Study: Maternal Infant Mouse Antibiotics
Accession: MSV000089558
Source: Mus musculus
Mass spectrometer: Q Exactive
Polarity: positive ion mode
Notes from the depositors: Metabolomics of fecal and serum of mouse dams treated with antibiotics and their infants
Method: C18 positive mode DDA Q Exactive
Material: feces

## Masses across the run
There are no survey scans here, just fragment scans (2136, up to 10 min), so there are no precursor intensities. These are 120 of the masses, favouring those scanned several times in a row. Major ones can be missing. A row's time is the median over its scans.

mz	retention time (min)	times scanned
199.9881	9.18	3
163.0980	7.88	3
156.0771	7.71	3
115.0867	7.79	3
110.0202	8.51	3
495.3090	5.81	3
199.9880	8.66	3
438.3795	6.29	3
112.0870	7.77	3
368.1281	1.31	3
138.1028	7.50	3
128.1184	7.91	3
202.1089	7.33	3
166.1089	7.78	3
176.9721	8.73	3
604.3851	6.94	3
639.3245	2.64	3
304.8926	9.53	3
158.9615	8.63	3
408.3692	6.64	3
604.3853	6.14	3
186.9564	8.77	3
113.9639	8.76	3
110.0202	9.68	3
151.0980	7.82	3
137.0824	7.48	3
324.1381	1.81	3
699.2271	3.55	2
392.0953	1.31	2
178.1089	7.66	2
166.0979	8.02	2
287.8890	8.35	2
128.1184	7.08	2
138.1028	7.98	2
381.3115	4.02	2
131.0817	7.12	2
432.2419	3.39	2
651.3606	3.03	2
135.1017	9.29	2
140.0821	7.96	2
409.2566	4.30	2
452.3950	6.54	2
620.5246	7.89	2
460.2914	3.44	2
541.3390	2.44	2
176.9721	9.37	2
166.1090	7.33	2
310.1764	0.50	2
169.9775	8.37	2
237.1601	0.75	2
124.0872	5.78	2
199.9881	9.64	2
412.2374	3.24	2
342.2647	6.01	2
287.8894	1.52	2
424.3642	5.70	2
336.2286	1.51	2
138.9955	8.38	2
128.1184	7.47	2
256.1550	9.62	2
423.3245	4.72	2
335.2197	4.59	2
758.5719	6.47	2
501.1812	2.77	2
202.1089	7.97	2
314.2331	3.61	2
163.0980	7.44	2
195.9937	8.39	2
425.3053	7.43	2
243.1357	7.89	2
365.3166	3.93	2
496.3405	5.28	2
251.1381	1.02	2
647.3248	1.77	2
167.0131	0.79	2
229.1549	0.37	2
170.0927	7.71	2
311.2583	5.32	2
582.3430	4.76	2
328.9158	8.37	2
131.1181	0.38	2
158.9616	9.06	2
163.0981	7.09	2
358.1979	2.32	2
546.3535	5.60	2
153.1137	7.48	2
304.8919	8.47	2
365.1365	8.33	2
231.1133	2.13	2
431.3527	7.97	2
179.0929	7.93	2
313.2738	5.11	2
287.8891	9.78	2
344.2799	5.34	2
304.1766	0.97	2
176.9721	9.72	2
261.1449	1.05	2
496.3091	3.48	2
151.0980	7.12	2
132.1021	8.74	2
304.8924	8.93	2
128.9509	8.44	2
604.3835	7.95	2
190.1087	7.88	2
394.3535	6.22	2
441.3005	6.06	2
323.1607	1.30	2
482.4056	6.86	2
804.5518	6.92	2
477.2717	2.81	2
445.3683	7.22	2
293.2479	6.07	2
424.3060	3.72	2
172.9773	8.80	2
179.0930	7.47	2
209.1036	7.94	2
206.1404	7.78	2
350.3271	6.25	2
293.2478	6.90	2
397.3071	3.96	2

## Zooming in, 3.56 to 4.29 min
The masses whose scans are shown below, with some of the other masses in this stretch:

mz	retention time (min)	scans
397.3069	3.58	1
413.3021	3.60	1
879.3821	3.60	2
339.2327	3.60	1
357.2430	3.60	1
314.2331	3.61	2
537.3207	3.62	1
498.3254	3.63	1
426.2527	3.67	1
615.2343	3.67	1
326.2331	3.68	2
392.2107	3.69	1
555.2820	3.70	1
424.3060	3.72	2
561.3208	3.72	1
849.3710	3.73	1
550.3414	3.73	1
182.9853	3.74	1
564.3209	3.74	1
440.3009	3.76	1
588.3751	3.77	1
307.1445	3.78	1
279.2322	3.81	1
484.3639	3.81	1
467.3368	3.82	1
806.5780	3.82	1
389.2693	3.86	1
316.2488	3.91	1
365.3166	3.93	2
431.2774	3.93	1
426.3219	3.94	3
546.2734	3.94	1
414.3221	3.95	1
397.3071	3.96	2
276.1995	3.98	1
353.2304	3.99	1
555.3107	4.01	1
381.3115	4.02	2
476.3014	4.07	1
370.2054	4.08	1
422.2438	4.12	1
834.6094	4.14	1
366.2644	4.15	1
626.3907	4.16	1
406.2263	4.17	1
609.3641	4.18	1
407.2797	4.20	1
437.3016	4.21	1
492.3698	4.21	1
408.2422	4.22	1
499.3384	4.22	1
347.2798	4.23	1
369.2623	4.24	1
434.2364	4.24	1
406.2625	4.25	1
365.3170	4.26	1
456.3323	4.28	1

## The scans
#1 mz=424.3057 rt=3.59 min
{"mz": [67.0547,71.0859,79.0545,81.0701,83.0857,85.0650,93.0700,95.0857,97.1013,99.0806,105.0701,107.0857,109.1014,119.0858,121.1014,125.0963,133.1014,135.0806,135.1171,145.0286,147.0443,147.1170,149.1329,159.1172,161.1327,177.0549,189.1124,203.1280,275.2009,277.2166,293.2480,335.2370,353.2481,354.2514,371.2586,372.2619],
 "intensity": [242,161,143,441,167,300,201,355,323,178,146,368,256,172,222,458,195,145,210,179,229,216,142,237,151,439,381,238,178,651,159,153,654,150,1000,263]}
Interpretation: Ion formula C24H42NO5+; adduct and structure open. (p = 0.99).
Fragment ions:
67.0547 C5H7+
71.0859 C5H11+
79.0545 C6H7+
81.0701 C6H9+
83.0857 C6H11+
85.0650 C5H9O+
93.0700 C7H9+
95.0857 C7H11+
97.1013 C7H13+
99.0806 C6H11O+
105.0701 C8H9+
107.0857 C8H11+
109.1014 C8H13+
119.0858 C9H11+
121.1014 C9H13+
125.0963 C8H13O+
133.1014 C10H13+
135.0806 C9H11O+
135.1171 C10H15+
145.0286 C9H5O2+
147.0443 C9H7O2+
147.1170 C11H15+
149.1329 C11H17+
159.1172 C12H15+
161.1327 C12H17+
177.0549 C10H9O3+
189.1124 C9H17O4+
203.1280 C10H19O4+
275.2009 C18H27O2+
277.2166 C18H29O2+
293.2480 C19H33O2+
335.2370 C24H31O+
353.2481 C24H33O2+
371.2586 C24H35O3+ loss of 2 H2O + NH3

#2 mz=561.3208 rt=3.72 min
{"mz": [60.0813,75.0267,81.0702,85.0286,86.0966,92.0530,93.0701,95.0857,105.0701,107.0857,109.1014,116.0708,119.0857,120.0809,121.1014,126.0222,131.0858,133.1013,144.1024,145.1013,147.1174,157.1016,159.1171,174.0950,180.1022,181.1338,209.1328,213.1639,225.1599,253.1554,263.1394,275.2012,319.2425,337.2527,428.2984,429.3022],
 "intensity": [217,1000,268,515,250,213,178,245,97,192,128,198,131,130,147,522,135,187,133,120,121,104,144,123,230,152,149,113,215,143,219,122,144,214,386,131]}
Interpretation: By mass alone: 159.1171 C12H15+, 157.1016 C12H13+, 147.1174 C11H15+, 145.1013 C11H13+, 144.1024 C7H14NO2+, 133.1013 C10H13+, 131.0858 C10H11+, 121.1014 C9H13+, 120.0809 C8H10N+, 119.0857 C9H11+, 116.0708 C5H10NO2+, 109.1014 C8H13+, 107.0857 C8H11+, 105.0701 C8H9+, 95.0857 C7H11+, 93.0701 C7H9+, 86.0966 C5H12N+, 85.0286 C4H5O2+, 81.0702 C6H9+, 60.0813 C3H10N+. Often a marker: 86.0966 (leucine or isoleucine immonium), 85.0286 (the acylcarnitine marker); isomers are possible. Candidate ion formulas, none certain: C27H49N2O8S+ 0.22.

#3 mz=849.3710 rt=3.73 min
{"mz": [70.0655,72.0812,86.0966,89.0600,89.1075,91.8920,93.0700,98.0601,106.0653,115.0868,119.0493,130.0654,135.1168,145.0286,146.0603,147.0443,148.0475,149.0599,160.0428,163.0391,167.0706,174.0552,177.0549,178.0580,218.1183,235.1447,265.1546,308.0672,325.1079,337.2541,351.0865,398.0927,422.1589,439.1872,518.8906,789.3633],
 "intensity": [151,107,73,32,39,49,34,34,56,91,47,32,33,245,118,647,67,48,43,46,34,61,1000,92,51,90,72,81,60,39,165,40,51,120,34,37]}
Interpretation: Tentative composition C47H53N4O11+. (p = 0.77).
Fragment ions:
70.0655 C4H8N+
72.0812 C4H10N+
86.0966 C5H12N+
106.0653 C7H8N+
115.0868 C5H11N2O+
119.0493 C8H7O+
145.0286 C9H5O2+
146.0603 C9H8NO+
147.0443 C9H7O2+
149.0599 C9H9O2+
163.0391 C9H7O3+
174.0552 C10H8NO2+
177.0549 C10H9O3+
218.1183 C13H16NO2+
235.1447 C13H19N2O2+
265.1546 C14H21N2O3+
308.0672 C16H10N3O4+
351.0865 C20H15O6+
439.1872 C24H27N2O6+

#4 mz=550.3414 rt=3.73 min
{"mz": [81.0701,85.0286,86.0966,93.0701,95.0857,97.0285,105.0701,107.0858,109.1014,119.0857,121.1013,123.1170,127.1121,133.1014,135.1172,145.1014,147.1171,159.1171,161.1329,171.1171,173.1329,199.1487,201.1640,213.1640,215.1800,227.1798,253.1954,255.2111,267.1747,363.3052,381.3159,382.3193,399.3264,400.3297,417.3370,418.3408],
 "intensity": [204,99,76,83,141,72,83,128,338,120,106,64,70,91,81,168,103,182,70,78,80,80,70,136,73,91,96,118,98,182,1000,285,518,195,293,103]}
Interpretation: Ion C27H52NO8S+, likely [M+NH4]+ of C27H48O8S; structure open.

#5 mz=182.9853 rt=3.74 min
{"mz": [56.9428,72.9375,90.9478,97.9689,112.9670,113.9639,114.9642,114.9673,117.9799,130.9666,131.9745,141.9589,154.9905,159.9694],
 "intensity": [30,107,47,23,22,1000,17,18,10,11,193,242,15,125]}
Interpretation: Likely inorganic or metal-containing ion. (p = 0.80)

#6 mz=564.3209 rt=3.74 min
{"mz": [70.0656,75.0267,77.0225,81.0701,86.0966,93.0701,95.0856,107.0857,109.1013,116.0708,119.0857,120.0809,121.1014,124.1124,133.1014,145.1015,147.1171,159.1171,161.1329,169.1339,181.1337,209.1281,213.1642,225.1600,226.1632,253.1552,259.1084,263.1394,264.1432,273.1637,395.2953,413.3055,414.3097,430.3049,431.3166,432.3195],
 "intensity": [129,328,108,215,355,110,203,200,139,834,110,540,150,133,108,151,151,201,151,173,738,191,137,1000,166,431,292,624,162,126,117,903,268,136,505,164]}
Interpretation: Ion formula C27H50NO9S+; adduct and structure open. A better scan would help confirm this.

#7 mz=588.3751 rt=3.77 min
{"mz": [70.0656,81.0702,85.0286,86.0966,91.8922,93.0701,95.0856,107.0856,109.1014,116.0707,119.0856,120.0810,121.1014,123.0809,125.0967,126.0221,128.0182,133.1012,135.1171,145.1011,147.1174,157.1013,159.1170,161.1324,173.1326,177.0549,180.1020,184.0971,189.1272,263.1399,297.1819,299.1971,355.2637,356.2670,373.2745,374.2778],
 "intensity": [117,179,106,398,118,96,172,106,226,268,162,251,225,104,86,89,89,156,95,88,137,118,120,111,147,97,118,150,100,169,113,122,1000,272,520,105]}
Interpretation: Tentative composition C30H54NO10+. (p = 0.84). Class: Steroids and steroid derivatives.
Fragment ions:
81.0702 C6H9+
85.0286 C4H5O2+
93.0701 C7H9+
95.0856 C7H11+
107.0856 C8H11+
109.1014 C8H13+
119.0856 C9H11+
121.1014 C9H13+
123.0809 C8H11O+
125.0967 C8H13O+
133.1012 C10H13+
135.1171 C10H15+
145.1011 C11H13+
147.1174 C11H15+
157.1013 C12H13+
159.1170 C12H15+
161.1324 C12H17+
173.1326 C13H17+
177.0549 C10H9O3+
180.1020 C10H14NO2+
184.0971 C9H14NO3+
189.1272 C13H17O+

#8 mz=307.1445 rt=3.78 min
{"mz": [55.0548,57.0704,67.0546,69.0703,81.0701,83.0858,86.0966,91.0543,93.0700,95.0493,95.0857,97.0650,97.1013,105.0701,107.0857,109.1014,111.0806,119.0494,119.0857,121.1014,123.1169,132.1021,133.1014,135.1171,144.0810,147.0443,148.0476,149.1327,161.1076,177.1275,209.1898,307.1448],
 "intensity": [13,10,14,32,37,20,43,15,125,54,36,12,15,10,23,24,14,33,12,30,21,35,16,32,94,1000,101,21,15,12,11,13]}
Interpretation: Ion C19H19N2O2+, likely [M+H]+ of C19H18N2O2; structure open. (p = 0.99). Class: Indoles and derivatives.
Fragment ions:
86.0966 C5H12N+
93.0700 C7H9+
95.0493 C6H7O+
144.0810 C10H10N+
147.0443 C9H7O2+
307.1448 precursor

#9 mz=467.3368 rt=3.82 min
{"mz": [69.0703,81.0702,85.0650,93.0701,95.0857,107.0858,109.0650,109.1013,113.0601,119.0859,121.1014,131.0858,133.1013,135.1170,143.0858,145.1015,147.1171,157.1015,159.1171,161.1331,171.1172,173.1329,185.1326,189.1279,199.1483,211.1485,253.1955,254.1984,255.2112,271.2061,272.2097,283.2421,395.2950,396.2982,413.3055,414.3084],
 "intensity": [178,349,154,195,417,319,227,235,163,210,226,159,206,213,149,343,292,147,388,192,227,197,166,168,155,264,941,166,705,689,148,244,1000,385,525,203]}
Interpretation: Ion C27H47O6+, likely [M+H]+ of C27H46O6; structure open. (p = 0.98). Class: Steroids and steroid derivatives.
Candidates for C27H46O6 [M+H]+, with the chance of each:
CC(CCC(O)C(C)C1C(O)CC2C3C(O)CC4CC(O)CCC4(C)C3CCC21C)C(=O)O 0.23
CC(CCC(O)C(C)C1CCC2C3C(O)CC4CC(O)CCC4(C)C3CC(O)C12C)C(=O)O 0.13
CC(CCC(O)C(C)C1CC(O)C2C3C(O)CC4CC(O)CCC4(C)C3CCC12C)C(=O)O 0.05
other 0.59
Fragment ions:
69.0703 C5H9+
81.0702 C6H9+
85.0650 C5H9O+
93.0701 C7H9+
95.0857 C7H11+
107.0858 C8H11+
109.0650 C7H9O+
109.1013 C8H13+
113.0601 C6H9O2+
119.0859 C9H11+
121.1014 C9H13+
131.0858 C10H11+
133.1013 C10H13+
135.1170 C10H15+
143.0858 C11H11+
145.1015 C11H13+
147.1171 C11H15+
157.1015 C12H13+
159.1171 C12H15+
161.1331 C12H17+
171.1172 C13H15+
173.1329 C13H17+
185.1326 C14H17+
189.1279 C13H17O+
199.1483 C15H19+
211.1485 C16H19+
253.1955 C19H25+
255.2112 C19H27+
395.2950 C27H39O2+
413.3055 C27H41O3+ loss of 3 H2O

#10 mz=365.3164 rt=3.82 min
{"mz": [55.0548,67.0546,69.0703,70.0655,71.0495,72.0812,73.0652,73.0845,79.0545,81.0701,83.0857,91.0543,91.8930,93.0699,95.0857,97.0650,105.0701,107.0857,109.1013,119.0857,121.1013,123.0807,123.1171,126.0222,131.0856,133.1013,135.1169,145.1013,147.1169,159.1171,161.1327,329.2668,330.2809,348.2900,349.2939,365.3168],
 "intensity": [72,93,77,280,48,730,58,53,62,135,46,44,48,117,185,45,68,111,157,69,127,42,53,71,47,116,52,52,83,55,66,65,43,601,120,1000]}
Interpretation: Ion formula C22H41N2O2+; adduct and structure open. (p = 0.99).
Fragment ions:
55.0548 C4H7+
67.0546 C5H7+
69.0703 C5H9+
70.0655 C4H8N+
71.0495 C4H7O+
72.0812 C4H10N+
73.0652 C4H9O+
79.0545 C6H7+
81.0701 C6H9+
83.0857 C6H11+
91.0543 C7H7+
93.0699 C7H9+
95.0857 C7H11+
97.0650 C6H9O+
105.0701 C8H9+
107.0857 C8H11+
109.1013 C8H13+
119.0857 C9H11+
121.1013 C9H13+
123.0807 C8H11O+
123.1171 C9H15+
131.0856 C10H11+
133.1013 C10H13+
135.1169 C10H15+
145.1013 C11H13+
147.1169 C11H15+
159.1171 C12H15+
161.1327 C12H17+
348.2900 C22H38NO2+ loss of NH3
365.3168 precursor

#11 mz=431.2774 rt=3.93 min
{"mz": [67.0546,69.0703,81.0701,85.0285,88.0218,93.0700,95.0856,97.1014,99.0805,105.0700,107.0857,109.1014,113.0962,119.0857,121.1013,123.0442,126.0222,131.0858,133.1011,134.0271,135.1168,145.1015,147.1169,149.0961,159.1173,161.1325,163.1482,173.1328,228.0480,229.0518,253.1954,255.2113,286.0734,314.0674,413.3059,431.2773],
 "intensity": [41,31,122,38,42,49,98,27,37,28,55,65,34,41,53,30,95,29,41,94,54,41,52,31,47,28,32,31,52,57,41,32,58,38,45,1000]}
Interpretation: Ion C24H40NaO5+, likely [M+Na]+ of C24H40O5; structure open. (p = 0.92). Class: Steroids and steroid derivatives.
Fragment ions:
67.0546 C5H7+
69.0703 C5H9+
81.0701 C6H9+
85.0285 C4H5O2+
93.0700 C7H9+
95.0856 C7H11+
97.1014 C7H13+
99.0805 C6H11O+
105.0700 C8H9+
107.0857 C8H11+
109.1014 C8H13+
113.0962 C7H13O+
119.0857 C9H11+
121.1013 C9H13+
123.0442 C7H7O2+
131.0858 C10H11+
133.1011 C10H13+
135.1168 C10H15+
145.1015 C11H13+
147.1169 C11H15+
149.0961 C10H13O+
159.1173 C12H15+
161.1325 C12H17+
163.1482 C12H19+
173.1328 C13H17+
255.2113 C19H27+
431.2773 precursor

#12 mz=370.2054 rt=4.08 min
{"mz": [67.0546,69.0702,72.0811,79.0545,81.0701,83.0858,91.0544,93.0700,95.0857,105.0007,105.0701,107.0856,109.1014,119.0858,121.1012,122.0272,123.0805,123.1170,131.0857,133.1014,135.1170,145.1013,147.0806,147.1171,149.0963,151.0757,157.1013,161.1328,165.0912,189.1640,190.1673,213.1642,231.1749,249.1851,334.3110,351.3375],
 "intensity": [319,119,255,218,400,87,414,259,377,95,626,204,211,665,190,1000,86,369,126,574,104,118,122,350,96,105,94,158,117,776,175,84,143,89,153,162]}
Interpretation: Ion C19H32NO4S+, likely [M+H]+ of C19H31NO4S; structure open. (p = 0.91).
Candidates for C19H31NO4S [M+H]+, with the chance of each:
CCCCCCCC=CC=CC=CC(CC(=O)O)SCC(N)C(=O)O (in silico) 0.14
other 0.86
Fragment ions:
67.0546 C5H7+
69.0702 C5H9+
72.0811 C4H10N+
79.0545 C6H7+
81.0701 C6H9+
83.0858 C6H11+
91.0544 C7H7+
93.0700 C7H9+
95.0857 C7H11+
105.0007 C3H5O2S+
105.0701 C8H9+
107.0856 C8H11+
109.1014 C8H13+
119.0858 C9H11+
121.1012 C9H13+
122.0272 C3H8NO2S+
123.0805 C8H11O+
123.1170 C9H15+
131.0857 C10H11+
133.1014 C10H13+
135.1170 C10H15+
145.1013 C11H13+
147.0806 C10H11O+
147.1171 C11H15+
149.0963 C10H13O+
151.0757 C9H11O2+
157.1013 C12H13+
161.1328 C12H17+
165.0912 C10H13O2+
189.1640 C14H21+
213.1642 C16H21+
231.1749 C16H23O+
249.1851 C16H25O2+

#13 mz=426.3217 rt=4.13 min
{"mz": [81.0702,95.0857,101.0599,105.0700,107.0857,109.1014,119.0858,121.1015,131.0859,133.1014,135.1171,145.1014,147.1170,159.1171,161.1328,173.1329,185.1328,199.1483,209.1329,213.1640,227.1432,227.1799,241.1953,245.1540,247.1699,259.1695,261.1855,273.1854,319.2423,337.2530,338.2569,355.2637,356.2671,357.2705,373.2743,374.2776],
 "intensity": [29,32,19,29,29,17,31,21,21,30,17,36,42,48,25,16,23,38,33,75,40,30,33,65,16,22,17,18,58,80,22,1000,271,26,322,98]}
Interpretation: This mass peaks at the same time as that of scan 11, and the two masses fit one molecule, C24H40O5, as [M+Na]+ there and [M+NH4]+ here. cholic acid, C24H40O5, [M+NH4]+, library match (level 2). SMILES CC(CCC(=O)O)C1CCC2C3C(O)CC4CC(O)CCC4(C)C3CC(O)C12C. (Steroids and steroid derivatives).
Fragment ions:
81.0702 C6H9+
95.0857 C7H11+
101.0599 C5H9O2+
105.0700 C8H9+
107.0857 C8H11+
119.0858 C9H11+
121.1015 C9H13+
131.0859 C10H11+
133.1014 C10H13+
135.1171 C10H15+
145.1014 C11H13+
147.1170 C11H15+
159.1171 C12H15+
161.1328 C12H17+
173.1329 C13H17+
185.1328 C14H17+
199.1483 C15H19+
209.1329 C16H17+
213.1640 C16H21+
227.1432 C16H19O+
227.1799 C17H23+
337.2530 C24H33O+
355.2637 C24H35O2+
373.2743 C24H37O3+ loss of 2 H2O + NH3

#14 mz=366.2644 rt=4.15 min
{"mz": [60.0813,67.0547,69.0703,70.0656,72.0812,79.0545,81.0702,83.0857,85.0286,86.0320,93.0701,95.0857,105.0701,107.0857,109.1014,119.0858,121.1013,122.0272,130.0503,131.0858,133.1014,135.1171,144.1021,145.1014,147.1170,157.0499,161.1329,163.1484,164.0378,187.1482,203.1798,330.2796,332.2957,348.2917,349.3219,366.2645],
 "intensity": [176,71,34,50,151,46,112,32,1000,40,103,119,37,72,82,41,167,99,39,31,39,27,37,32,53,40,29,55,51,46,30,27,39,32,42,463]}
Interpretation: Ion formula C21H36NO4+; adduct and structure open. (p = 1.00). Class: Fatty Acyls.
Fragment ions:
60.0813 C3H10N+
67.0547 C5H7+
70.0656 C4H8N+
72.0812 C4H10N+
79.0545 C6H7+
81.0702 C6H9+
85.0286 C4H5O2+
93.0701 C7H9+
95.0857 C7H11+
107.0857 C8H11+
109.1014 C8H13+
119.0858 C9H11+
121.1013 C9H13+
147.1170 C11H15+
163.1484 C12H19+
187.1482 C14H19+
366.2645 precursor

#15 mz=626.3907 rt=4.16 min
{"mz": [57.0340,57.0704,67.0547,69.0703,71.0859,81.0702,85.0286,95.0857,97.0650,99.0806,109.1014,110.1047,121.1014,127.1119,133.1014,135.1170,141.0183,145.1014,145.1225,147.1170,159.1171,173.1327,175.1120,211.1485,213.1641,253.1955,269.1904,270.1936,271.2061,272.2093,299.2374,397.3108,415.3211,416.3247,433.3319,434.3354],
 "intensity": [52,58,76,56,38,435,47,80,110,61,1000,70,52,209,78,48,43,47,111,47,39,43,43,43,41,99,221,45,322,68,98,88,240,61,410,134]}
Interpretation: Ion C33H56NO10+, likely [M+NH4]+ of C33H52O10; structure open. (p = 0.99). Class: Steroids and steroid derivatives.
Fragment ions:
57.0340 C3H5O+
57.0704 C4H9+
67.0547 C5H7+
69.0703 C5H9+
81.0702 C6H9+
85.0286 C4H5O2+
95.0857 C7H11+
97.0650 C6H9O+
99.0806 C6H11O+
109.1014 C8H13+
121.1014 C9H13+
127.1119 C8H15O+
133.1014 C10H13+
135.1170 C10H15+
141.0183 C6H5O4+
145.1014 C11H13+
145.1225 C8H17O2+
147.1170 C11H15+
173.1327 C13H17+
175.1120 C12H15O+
211.1485 C16H19+
213.1641 C16H21+
253.1955 C19H25+
269.1904 C19H25O+
271.2061 C19H27O+
299.2374 C21H31O+
397.3108 C27H41O2+
415.3211 C27H43O3+
433.3319 C27H45O4+

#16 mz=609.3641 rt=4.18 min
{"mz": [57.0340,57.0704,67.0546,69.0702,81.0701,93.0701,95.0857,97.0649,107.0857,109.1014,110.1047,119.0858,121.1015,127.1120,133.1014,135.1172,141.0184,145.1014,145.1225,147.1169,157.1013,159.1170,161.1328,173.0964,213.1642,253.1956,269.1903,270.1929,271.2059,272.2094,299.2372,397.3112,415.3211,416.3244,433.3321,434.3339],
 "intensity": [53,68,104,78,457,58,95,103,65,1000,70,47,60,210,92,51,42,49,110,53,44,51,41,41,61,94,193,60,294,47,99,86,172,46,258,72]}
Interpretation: Comes out with scan 15, and together they fit one molecule, C33H52O10, as [M+NH4]+ there and [M+H]+ here. The ion is then C33H53O10+.
Fragment ions:
57.0340 C3H5O+
57.0704 C4H9+
67.0546 C5H7+
69.0702 C5H9+
81.0701 C6H9+
93.0701 C7H9+
95.0857 C7H11+
97.0649 C6H9O+
107.0857 C8H11+
109.1014 C8H13+
119.0858 C9H11+
121.1015 C9H13+
127.1120 C8H15O+
133.1014 C10H13+
135.1172 C10H15+
141.0184 C6H5O4+
145.1014 C11H13+
145.1225 C8H17O2+
147.1169 C11H15+
157.1013 C12H13+
159.1170 C12H15+
161.1328 C12H17+
173.0964 C12H13O+
213.1642 C16H21+
253.1956 C19H25+
269.1903 C19H25O+
271.2059 C19H27O+
299.2372 C21H31O+
397.3112 C27H41O2+
415.3211 C27H43O3+
433.3321 C27H45O4+

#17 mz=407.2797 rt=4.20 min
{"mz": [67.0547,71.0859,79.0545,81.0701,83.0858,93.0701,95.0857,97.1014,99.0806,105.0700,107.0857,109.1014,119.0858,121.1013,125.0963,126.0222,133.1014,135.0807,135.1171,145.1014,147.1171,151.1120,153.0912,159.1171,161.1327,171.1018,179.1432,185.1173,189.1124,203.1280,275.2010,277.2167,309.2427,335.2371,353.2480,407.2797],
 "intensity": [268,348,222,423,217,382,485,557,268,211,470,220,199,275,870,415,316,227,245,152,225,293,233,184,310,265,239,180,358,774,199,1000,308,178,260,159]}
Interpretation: Ion formula C24H39O5+; adduct and structure open. (p = 0.99).
Fragment ions:
67.0547 C5H7+
71.0859 C5H11+
79.0545 C6H7+
81.0701 C6H9+
83.0858 C6H11+
93.0701 C7H9+
95.0857 C7H11+
97.1014 C7H13+
99.0806 C6H11O+
105.0700 C8H9+
107.0857 C8H11+
109.1014 C8H13+
119.0858 C9H11+
121.1013 C9H13+
125.0963 C8H13O+
133.1014 C10H13+
135.0807 C9H11O+
135.1171 C10H15+
145.1014 C11H13+
147.1171 C11H15+
151.1120 C10H15O+
153.0912 C9H13O2+
159.1171 C12H15+
161.1327 C12H17+
171.1018 C9H15O3+
179.1432 C12H19O+
185.1173 C10H17O3+
189.1124 C9H17O4+
203.1280 C10H19O4+
275.2010 C18H27O2+
277.2167 C18H29O2+
309.2427 C19H33O3+ loss of C5H6O2
335.2371 C24H31O+
353.2480 C24H33O2+ loss of 3 H2O
407.2797 precursor

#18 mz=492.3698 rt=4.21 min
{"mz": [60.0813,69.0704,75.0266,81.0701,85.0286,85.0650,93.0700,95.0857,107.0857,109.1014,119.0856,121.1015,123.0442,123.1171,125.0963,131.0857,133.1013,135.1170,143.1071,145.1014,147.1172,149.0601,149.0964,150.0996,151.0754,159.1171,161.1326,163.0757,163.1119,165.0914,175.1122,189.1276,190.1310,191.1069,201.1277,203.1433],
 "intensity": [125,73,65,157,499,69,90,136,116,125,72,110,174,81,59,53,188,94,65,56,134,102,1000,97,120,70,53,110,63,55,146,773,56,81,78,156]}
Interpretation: CAR 22:4;O, C29H49NO5, [M+H]+; acylcarnitine by its class-specific fragments.
Fragment ions:
60.0813 C3H10N+
69.0704 C5H9+
81.0701 C6H9+
85.0286 C4H5O2+
85.0650 C5H9O+
93.0700 C7H9+
95.0857 C7H11+
107.0857 C8H11+
109.1014 C8H13+
119.0856 C9H11+
121.1015 C9H13+
123.0442 C7H7O2+
123.1171 C9H15+
125.0963 C8H13O+
131.0857 C10H11+
133.1013 C10H13+
135.1170 C10H15+
143.1071 C8H15O2+
145.1014 C11H13+
147.1172 C11H15+
149.0601 C9H9O2+
149.0964 C10H13O+
151.0754 C9H11O2+
159.1171 C12H15+
161.1326 C12H17+
163.0757 C10H11O2+
163.1119 C11H15O+
165.0914 C10H13O2+
175.1122 C12H15O+
189.1276 C13H17O+
191.1069 C12H15O2+
201.1277 C14H17O+
203.1433 C14H19O+

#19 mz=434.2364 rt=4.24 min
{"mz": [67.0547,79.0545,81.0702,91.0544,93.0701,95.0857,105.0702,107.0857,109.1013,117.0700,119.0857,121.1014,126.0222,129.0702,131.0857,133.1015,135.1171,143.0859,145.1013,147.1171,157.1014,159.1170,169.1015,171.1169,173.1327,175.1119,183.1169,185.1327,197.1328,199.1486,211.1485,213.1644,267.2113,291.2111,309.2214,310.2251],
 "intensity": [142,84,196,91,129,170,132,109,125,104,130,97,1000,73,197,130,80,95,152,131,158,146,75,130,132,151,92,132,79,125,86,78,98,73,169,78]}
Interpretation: A weak lead: FA 22:6;O amide of taurine, C24H37NO5S, [M+H-H2O]+. (p = 0.76).
Fragment ions:
67.0547 C5H7+
79.0545 C6H7+
81.0702 C6H9+
91.0544 C7H7+
93.0701 C7H9+
95.0857 C7H11+
105.0702 C8H9+
107.0857 C8H11+
109.1013 C8H13+
117.0700 C9H9+
119.0857 C9H11+
121.1014 C9H13+
126.0222 C2H8NO3S+
129.0702 C10H9+
131.0857 C10H11+
133.1015 C10H13+
135.1171 C10H15+
143.0859 C11H11+
145.1013 C11H13+
147.1171 C11H15+
157.1014 C12H13+
159.1170 C12H15+
169.1015 C13H13+
171.1169 C13H15+
173.1327 C13H17+
175.1119 C12H15O+
183.1169 C14H15+
185.1327 C14H17+
197.1328 C15H17+
199.1486 C15H19+
211.1485 C16H19+
213.1644 C16H21+
267.2113 C20H27+
291.2111 C22H27+
309.2214 C22H29O+

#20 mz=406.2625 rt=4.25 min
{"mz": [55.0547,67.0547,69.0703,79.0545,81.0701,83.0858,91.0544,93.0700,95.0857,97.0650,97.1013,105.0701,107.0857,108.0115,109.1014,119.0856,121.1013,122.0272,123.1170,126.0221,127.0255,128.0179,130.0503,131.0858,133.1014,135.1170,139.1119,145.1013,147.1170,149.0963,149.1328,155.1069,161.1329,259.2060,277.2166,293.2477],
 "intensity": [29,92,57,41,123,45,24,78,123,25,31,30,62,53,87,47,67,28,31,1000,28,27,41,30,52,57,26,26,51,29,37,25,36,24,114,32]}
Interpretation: Ion C20H40NO5S+, likely [M+H]+ of C20H39NO5S; structure open. (p = 0.91). Class: Fatty Acyls.
Fragment ions:
67.0547 C5H7+
69.0703 C5H9+
79.0545 C6H7+
81.0701 C6H9+
83.0858 C6H11+
93.0700 C7H9+
95.0857 C7H11+
107.0857 C8H11+
108.0115 C2H6NO2S+
109.1014 C8H13+
119.0856 C9H11+
121.1013 C9H13+
126.0221 C2H8NO3S+
130.0503 C5H8NO3+
133.1014 C10H13+
135.1170 C10H15+
147.1170 C11H15+
277.2166 C18H29O2+

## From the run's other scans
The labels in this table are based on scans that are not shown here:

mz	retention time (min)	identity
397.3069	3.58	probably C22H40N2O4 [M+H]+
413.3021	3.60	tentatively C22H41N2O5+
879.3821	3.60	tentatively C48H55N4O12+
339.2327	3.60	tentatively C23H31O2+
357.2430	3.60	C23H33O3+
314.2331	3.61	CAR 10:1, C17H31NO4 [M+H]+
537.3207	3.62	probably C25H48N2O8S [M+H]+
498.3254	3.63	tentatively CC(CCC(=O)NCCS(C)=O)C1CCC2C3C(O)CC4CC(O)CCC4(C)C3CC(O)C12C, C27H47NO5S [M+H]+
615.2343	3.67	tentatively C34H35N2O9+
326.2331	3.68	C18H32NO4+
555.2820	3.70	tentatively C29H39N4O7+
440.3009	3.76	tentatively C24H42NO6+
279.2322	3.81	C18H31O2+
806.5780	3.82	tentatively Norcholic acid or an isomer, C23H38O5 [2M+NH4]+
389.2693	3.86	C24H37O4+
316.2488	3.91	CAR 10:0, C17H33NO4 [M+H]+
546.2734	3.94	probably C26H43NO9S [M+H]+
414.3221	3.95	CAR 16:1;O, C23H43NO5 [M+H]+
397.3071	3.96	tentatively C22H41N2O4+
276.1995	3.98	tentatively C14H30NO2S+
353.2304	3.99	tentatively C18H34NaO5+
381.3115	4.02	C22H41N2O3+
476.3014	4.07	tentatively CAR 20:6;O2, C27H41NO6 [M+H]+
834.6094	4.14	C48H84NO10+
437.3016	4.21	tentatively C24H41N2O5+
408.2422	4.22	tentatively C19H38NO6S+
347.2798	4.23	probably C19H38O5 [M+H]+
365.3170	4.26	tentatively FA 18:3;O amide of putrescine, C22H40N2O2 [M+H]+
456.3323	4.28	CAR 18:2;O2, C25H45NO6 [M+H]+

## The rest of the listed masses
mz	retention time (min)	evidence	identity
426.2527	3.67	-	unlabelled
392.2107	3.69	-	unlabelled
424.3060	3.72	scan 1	C24H42NO5+
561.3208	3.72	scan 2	unlabelled
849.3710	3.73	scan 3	tentatively C47H53N4O11+
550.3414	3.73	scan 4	probably C27H48O8S [M+NH4]+
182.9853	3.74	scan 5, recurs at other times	probably an inorganic or metal-containing ion (perhaps background, or a peak's tail)
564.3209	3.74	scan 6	probably C27H50NO9S+
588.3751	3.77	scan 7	tentatively C30H54NO10+
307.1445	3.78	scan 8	probably C19H18N2O2 [M+H]+
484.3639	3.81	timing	probably [M+NH4]+ of the molecule that gives 467.3368 (C27H46O6)
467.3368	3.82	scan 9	probably C27H46O6 [M+H]+
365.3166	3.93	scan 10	C22H41N2O2+
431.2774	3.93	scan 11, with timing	probably [M+Na]+ of the molecule that gives 426.3219 (putatively cholic acid)
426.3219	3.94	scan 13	putatively cholic acid, C24H40O5 [M+NH4]+
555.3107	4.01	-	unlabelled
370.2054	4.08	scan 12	probably C19H31NO4S [M+H]+
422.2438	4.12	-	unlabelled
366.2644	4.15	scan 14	C21H36NO4+
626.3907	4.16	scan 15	probably C33H52O10 [M+NH4]+
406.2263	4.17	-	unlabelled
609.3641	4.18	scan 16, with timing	probably [M+H]+ of the molecule that gives 626.3907 (C33H52O10)
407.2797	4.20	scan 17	C24H39O5+
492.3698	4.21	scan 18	CAR 22:4;O, C29H49NO5 [M+H]+
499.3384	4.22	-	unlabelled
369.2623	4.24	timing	probably [M+Na]+ of the molecule that gives 347.2798 (C19H38O5)
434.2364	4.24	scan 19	tentatively FA 22:6;O amide of taurine, C24H37NO5S [M+H-H2O]+
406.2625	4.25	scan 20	probably C20H39NO5S [M+H]+

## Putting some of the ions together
- At 3.82 min, 2 masses probably come from one molecule, C27H46O6: 467.3368 [M+H]+ and 484.3639 [M+NH4]+.
- At 3.94 min, 2 masses probably come from one molecule, putatively cholic acid (C24H40O5): 426.3219 [M+NH4]+ and 431.2774 [M+Na]+.
- At 4.16 min, 2 masses probably come from one molecule, C33H52O10: 626.3907 [M+NH4]+ and 609.3641 [M+H]+.
- At 4.23 min, 2 masses probably come from one molecule, C19H38O5: 347.2798 [M+H]+ and 369.2623 [M+Na]+.